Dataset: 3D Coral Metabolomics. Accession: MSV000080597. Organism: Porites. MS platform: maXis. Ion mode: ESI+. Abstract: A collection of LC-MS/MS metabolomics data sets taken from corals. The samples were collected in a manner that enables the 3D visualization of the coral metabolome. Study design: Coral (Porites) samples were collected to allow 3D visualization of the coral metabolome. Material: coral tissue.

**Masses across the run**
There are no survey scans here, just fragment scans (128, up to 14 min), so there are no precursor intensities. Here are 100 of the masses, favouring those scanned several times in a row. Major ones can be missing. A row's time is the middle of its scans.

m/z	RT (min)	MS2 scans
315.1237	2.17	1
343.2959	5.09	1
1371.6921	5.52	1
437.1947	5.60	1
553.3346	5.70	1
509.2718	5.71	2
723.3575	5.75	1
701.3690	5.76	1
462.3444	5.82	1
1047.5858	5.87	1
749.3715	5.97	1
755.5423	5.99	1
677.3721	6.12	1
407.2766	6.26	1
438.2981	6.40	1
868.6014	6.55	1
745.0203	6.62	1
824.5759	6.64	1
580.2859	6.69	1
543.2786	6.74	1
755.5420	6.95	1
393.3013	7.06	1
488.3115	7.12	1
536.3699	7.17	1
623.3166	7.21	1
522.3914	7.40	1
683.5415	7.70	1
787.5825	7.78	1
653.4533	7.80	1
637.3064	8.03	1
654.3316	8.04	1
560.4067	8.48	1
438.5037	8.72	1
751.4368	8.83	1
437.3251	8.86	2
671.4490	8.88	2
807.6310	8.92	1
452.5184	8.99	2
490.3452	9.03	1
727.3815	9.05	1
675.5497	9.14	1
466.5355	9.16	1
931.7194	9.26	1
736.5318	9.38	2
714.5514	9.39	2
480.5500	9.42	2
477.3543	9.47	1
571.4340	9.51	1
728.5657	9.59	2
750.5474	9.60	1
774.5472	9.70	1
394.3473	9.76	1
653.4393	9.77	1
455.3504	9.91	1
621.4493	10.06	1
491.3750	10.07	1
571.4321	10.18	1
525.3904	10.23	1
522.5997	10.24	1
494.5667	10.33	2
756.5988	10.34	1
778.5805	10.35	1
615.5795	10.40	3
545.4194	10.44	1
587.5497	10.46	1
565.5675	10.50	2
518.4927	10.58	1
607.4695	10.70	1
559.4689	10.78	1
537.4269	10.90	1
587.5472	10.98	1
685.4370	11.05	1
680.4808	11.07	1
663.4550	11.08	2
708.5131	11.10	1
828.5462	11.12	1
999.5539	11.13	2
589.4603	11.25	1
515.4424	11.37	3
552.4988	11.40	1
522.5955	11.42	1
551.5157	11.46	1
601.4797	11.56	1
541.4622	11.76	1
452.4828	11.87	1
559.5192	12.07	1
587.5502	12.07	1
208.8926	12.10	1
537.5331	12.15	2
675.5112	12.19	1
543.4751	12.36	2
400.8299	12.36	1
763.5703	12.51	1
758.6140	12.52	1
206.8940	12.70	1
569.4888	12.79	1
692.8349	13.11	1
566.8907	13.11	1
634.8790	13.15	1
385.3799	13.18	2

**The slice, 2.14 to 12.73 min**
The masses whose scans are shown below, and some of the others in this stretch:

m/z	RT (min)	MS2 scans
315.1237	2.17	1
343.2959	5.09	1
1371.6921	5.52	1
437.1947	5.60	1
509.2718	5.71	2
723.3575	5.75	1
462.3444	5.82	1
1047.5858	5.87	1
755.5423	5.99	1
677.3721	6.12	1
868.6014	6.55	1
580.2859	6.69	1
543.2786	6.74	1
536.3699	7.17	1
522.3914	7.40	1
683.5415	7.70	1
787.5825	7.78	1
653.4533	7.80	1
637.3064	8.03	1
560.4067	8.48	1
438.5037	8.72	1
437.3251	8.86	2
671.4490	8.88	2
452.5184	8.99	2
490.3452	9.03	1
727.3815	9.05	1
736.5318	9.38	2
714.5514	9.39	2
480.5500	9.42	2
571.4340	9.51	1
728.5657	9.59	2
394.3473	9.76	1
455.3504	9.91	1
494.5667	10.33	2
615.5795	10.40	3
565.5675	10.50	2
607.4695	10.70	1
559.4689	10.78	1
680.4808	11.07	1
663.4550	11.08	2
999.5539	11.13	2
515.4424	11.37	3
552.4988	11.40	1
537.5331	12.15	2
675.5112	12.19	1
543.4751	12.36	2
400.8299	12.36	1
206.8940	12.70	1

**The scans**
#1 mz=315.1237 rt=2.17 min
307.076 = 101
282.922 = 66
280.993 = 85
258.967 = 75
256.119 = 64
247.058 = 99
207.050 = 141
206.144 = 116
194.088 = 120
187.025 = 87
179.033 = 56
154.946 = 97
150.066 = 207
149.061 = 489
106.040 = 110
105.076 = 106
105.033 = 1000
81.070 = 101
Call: [M+H]+ of C18H18O5; best candidate, uncertain: Diethylene glycol dibenzoate, O=C(OCCOCCOC(=O)c1ccccc1)c1ccccc1.
Chance of each structure for C18H18O5 [M+H]+: Diethylene glycol dibenzoate, O=C(OCCOCCOC(=O)c1ccccc1)c1ccccc1 0.69 | not listed 0.31

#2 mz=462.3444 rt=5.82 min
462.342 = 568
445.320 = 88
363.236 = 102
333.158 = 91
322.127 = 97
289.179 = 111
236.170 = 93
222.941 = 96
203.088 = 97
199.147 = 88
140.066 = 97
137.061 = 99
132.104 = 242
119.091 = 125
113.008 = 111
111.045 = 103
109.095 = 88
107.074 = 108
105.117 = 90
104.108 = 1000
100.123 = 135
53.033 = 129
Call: Low-mass fragments fit 137.061 C8H9O2+, 111.045 C6H7O2+, 104.108 C5H14NO+. Commonly read as 104.108 (choline), though other structures fit. No confident formula. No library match.

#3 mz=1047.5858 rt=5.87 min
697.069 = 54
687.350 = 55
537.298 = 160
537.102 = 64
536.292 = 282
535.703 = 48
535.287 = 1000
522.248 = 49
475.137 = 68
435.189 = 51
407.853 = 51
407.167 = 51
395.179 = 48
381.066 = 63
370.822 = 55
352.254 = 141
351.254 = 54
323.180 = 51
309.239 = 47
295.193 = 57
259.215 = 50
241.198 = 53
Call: Best ion formula, uncertain: C54H88NaO18+. Some main peaks are unassigned, so the spectrum may be mixed.

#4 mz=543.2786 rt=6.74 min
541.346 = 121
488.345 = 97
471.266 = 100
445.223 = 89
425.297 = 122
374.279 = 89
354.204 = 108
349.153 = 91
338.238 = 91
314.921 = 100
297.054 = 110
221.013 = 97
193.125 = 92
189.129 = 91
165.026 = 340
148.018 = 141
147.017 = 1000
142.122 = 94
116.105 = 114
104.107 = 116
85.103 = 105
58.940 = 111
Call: Low-mass fragments fit 104.107 C5H14NO+. No confident formula. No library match.

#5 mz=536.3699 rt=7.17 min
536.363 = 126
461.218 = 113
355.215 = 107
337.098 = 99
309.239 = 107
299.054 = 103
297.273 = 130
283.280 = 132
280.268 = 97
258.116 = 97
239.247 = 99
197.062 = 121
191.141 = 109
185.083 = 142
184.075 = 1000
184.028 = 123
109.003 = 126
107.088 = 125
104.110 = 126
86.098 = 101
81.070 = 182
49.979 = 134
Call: Ion C27H55NO7P+, likely [M+H]+ of C27H54NO7P; structure open.

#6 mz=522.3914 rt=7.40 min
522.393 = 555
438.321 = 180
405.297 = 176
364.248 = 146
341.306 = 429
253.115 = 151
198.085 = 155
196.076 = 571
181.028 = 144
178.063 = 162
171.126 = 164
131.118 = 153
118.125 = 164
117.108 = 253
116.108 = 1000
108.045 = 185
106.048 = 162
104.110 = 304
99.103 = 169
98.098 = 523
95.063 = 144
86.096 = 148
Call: Low-mass fragments fit 116.108 C6H14NO+, 86.096 C5H12N+. No confident formula. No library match.

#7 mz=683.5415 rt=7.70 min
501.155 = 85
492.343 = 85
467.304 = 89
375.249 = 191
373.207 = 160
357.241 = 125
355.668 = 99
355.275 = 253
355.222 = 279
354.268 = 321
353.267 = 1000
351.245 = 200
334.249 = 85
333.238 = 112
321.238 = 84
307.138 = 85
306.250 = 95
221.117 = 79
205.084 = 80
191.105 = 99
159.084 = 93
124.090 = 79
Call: Best ion formula, uncertain: C38H76NaO8+. This spectrum alone may not be enough to confirm it.

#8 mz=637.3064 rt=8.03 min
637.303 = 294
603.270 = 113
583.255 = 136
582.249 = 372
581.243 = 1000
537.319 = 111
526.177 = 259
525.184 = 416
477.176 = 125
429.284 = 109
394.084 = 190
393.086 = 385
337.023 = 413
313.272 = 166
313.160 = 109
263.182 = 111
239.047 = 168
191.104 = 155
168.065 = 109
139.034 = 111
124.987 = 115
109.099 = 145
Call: Neutral losses: C4H8 to 581.243. No confident formula. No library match.

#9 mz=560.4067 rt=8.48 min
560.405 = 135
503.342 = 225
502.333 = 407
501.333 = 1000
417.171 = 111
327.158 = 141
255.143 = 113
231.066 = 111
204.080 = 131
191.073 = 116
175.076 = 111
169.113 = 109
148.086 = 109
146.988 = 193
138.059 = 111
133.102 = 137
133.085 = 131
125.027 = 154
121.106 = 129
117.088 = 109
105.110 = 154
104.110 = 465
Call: Neutral losses: C3H9N to 501.333. Best ion formula, uncertain: C28H60NNaO6P+. Another ion of the same compound would help confirm this.

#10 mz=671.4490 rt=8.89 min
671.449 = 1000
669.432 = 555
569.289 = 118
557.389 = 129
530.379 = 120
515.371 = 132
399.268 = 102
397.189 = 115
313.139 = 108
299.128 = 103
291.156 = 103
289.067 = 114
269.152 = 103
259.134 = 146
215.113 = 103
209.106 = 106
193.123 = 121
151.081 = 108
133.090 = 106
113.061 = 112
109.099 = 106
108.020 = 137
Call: Low-mass fragments fit 113.061 C6H9O2+. No confident formula. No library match.

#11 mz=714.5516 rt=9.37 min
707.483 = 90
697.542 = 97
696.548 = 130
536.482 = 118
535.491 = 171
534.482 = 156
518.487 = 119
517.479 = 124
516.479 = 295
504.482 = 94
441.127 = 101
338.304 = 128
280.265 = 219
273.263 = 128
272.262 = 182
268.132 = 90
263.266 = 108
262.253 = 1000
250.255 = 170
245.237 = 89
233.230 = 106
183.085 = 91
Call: Tentatively the lipid HexCer 34:2;O3 (C40H75NO9, [M+H]+).

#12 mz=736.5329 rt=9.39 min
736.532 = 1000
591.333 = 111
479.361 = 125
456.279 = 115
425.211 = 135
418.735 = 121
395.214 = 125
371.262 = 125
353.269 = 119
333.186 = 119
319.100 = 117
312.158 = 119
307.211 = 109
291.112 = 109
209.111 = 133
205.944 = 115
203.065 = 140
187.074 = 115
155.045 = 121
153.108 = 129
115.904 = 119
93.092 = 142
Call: Comes out with scan 11, and together they fit one molecule, C40H75NO9, as [M+H]+ there and [M+Na]+ here. The ion is then C40H75NNaO9+.

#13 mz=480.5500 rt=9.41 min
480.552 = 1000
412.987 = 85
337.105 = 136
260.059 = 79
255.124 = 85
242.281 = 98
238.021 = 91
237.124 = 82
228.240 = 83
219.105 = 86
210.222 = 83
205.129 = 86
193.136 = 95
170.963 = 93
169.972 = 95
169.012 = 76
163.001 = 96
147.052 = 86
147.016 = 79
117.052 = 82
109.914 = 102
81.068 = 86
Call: Best ion formula, uncertain: C33H70N+. A better scan would help confirm this.

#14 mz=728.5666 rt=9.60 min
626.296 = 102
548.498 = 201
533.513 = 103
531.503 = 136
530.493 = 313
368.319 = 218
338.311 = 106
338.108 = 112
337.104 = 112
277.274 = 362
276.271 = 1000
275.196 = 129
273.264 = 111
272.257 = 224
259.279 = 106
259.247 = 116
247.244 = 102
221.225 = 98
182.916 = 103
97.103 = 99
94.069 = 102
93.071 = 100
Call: Ion formula C41H78NO9+; adduct and structure open.

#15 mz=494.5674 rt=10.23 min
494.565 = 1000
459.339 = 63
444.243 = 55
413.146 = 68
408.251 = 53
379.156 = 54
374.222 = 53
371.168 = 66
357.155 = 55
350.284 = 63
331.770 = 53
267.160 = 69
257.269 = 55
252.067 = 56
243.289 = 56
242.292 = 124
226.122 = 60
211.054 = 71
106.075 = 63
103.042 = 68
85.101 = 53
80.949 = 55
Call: Best ion formula, uncertain: C34H72N+. A better scan would help confirm this.

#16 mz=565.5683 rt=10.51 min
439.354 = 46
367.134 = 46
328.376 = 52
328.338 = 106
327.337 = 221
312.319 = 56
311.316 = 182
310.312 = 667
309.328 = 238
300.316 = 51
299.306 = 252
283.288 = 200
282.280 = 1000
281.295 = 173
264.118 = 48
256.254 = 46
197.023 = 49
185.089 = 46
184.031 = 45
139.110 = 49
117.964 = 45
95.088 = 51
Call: Likely N-[2-(hexadecanoylamino)ethyl]octadecanamide, CCCCCCCCCCCCCCCCCC(=O)NCCNC(=O)CCCCCCCCCCCCCCC or a close isomer (C36H72N2O2, [M+H]+).

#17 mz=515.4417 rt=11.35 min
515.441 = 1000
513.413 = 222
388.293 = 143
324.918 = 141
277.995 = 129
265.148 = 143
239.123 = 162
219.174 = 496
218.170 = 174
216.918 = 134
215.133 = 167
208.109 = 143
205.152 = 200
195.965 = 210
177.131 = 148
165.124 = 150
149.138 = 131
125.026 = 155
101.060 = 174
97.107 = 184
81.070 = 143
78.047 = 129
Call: Low-mass fragments fit 149.138 C5H17N4O+, 81.070 C6H9+. No confident formula. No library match.

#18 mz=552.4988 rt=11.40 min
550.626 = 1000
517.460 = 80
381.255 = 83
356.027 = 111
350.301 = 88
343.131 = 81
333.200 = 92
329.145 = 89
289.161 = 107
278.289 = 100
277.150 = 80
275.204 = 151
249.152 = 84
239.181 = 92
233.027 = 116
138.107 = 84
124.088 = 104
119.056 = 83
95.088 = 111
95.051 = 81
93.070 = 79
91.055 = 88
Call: Low-mass fragments fit 93.070 C7H9+, 91.055 C7H7+. No confident formula. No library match.

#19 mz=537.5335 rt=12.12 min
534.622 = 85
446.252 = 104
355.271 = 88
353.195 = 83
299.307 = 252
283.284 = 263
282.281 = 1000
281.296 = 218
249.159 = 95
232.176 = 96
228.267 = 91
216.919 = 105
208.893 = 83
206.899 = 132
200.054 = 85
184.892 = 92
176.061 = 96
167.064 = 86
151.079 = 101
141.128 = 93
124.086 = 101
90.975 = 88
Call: Best ion formula, uncertain: C34H69N2O2+.
Chance of each structure for C34H68N2O2 [M+H]+: N-[2-(hexadecanoylamino)ethyl]hexadecanamide, CCCCCCCCCCCCCCCC(=O)NCCNC(=O)CCCCCCCCCCCCCCC 0.29 | not listed 0.71

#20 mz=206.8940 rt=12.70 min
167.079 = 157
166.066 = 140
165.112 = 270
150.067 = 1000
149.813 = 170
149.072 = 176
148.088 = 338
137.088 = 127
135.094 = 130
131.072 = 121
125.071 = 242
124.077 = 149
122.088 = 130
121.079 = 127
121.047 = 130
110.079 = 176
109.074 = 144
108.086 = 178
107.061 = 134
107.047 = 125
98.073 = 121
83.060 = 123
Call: No confident formula. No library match.

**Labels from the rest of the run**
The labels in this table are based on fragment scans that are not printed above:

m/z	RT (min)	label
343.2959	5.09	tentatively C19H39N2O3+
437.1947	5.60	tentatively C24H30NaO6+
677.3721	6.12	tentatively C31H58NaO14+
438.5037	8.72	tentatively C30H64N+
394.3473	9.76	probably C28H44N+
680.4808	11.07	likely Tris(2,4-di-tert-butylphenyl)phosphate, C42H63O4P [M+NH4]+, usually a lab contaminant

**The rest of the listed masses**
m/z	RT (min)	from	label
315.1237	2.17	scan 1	tentatively Diethylene glycol dibenzoate, C18H18O5 [M+H]+, usually a lab contaminant
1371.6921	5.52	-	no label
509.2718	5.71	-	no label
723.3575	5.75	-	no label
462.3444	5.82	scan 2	no label
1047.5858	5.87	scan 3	tentatively C54H88NaO18+ (the spectrum may be mixed)
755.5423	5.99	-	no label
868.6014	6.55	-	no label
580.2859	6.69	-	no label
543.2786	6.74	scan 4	no label
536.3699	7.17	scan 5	probably C27H54NO7P [M+H]+
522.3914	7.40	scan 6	no label
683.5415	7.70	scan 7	tentatively C38H76NaO8+
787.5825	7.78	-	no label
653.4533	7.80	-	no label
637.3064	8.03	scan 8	no label
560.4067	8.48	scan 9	tentatively C28H60NNaO6P+
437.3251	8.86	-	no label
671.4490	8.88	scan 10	no label
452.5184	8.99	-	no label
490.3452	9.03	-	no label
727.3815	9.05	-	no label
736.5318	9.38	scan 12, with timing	probably [M+Na]+ of the molecule that gives 714.5514 (tentatively HexCer 34:2;O3)
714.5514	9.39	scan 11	tentatively HexCer 34:2;O3, C40H75NO9 [M+H]+
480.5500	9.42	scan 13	tentatively C33H70N+
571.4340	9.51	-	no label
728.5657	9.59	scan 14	probably C41H78NO9+
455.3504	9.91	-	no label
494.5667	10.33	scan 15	tentatively C34H72N+
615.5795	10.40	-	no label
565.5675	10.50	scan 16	likely N-[2-(hexadecanoylamino)ethyl]octadecanamide or an isomer, C36H72N2O2 [M+H]+, usually a lab contaminant
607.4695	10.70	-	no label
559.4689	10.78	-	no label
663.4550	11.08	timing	probably [M+H]+ of the molecule that gives 680.4808 (likely Tris(2,4-di-tert-butylphenyl)phosphate), usually a lab contaminant
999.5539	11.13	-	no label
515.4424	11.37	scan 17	no label
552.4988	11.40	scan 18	no label
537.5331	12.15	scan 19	tentatively C34H69N2O2+
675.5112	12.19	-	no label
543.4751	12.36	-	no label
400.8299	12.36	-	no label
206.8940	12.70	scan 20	no label

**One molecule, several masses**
- At 9.39 min, 2 masses probably come from one molecule, tentatively HexCer 34:2;O3 (C40H75NO9): 714.5514 [M+H]+ and 736.5318 [M+Na]+.
- At 11.07 min, 2 masses probably come from one molecule, likely Tris(2,4-di-tert-butylphenyl)phosphate (C42H63O4P), usually a lab contaminant: 680.4808 [M+NH4]+ and 663.4550 [M+H]+.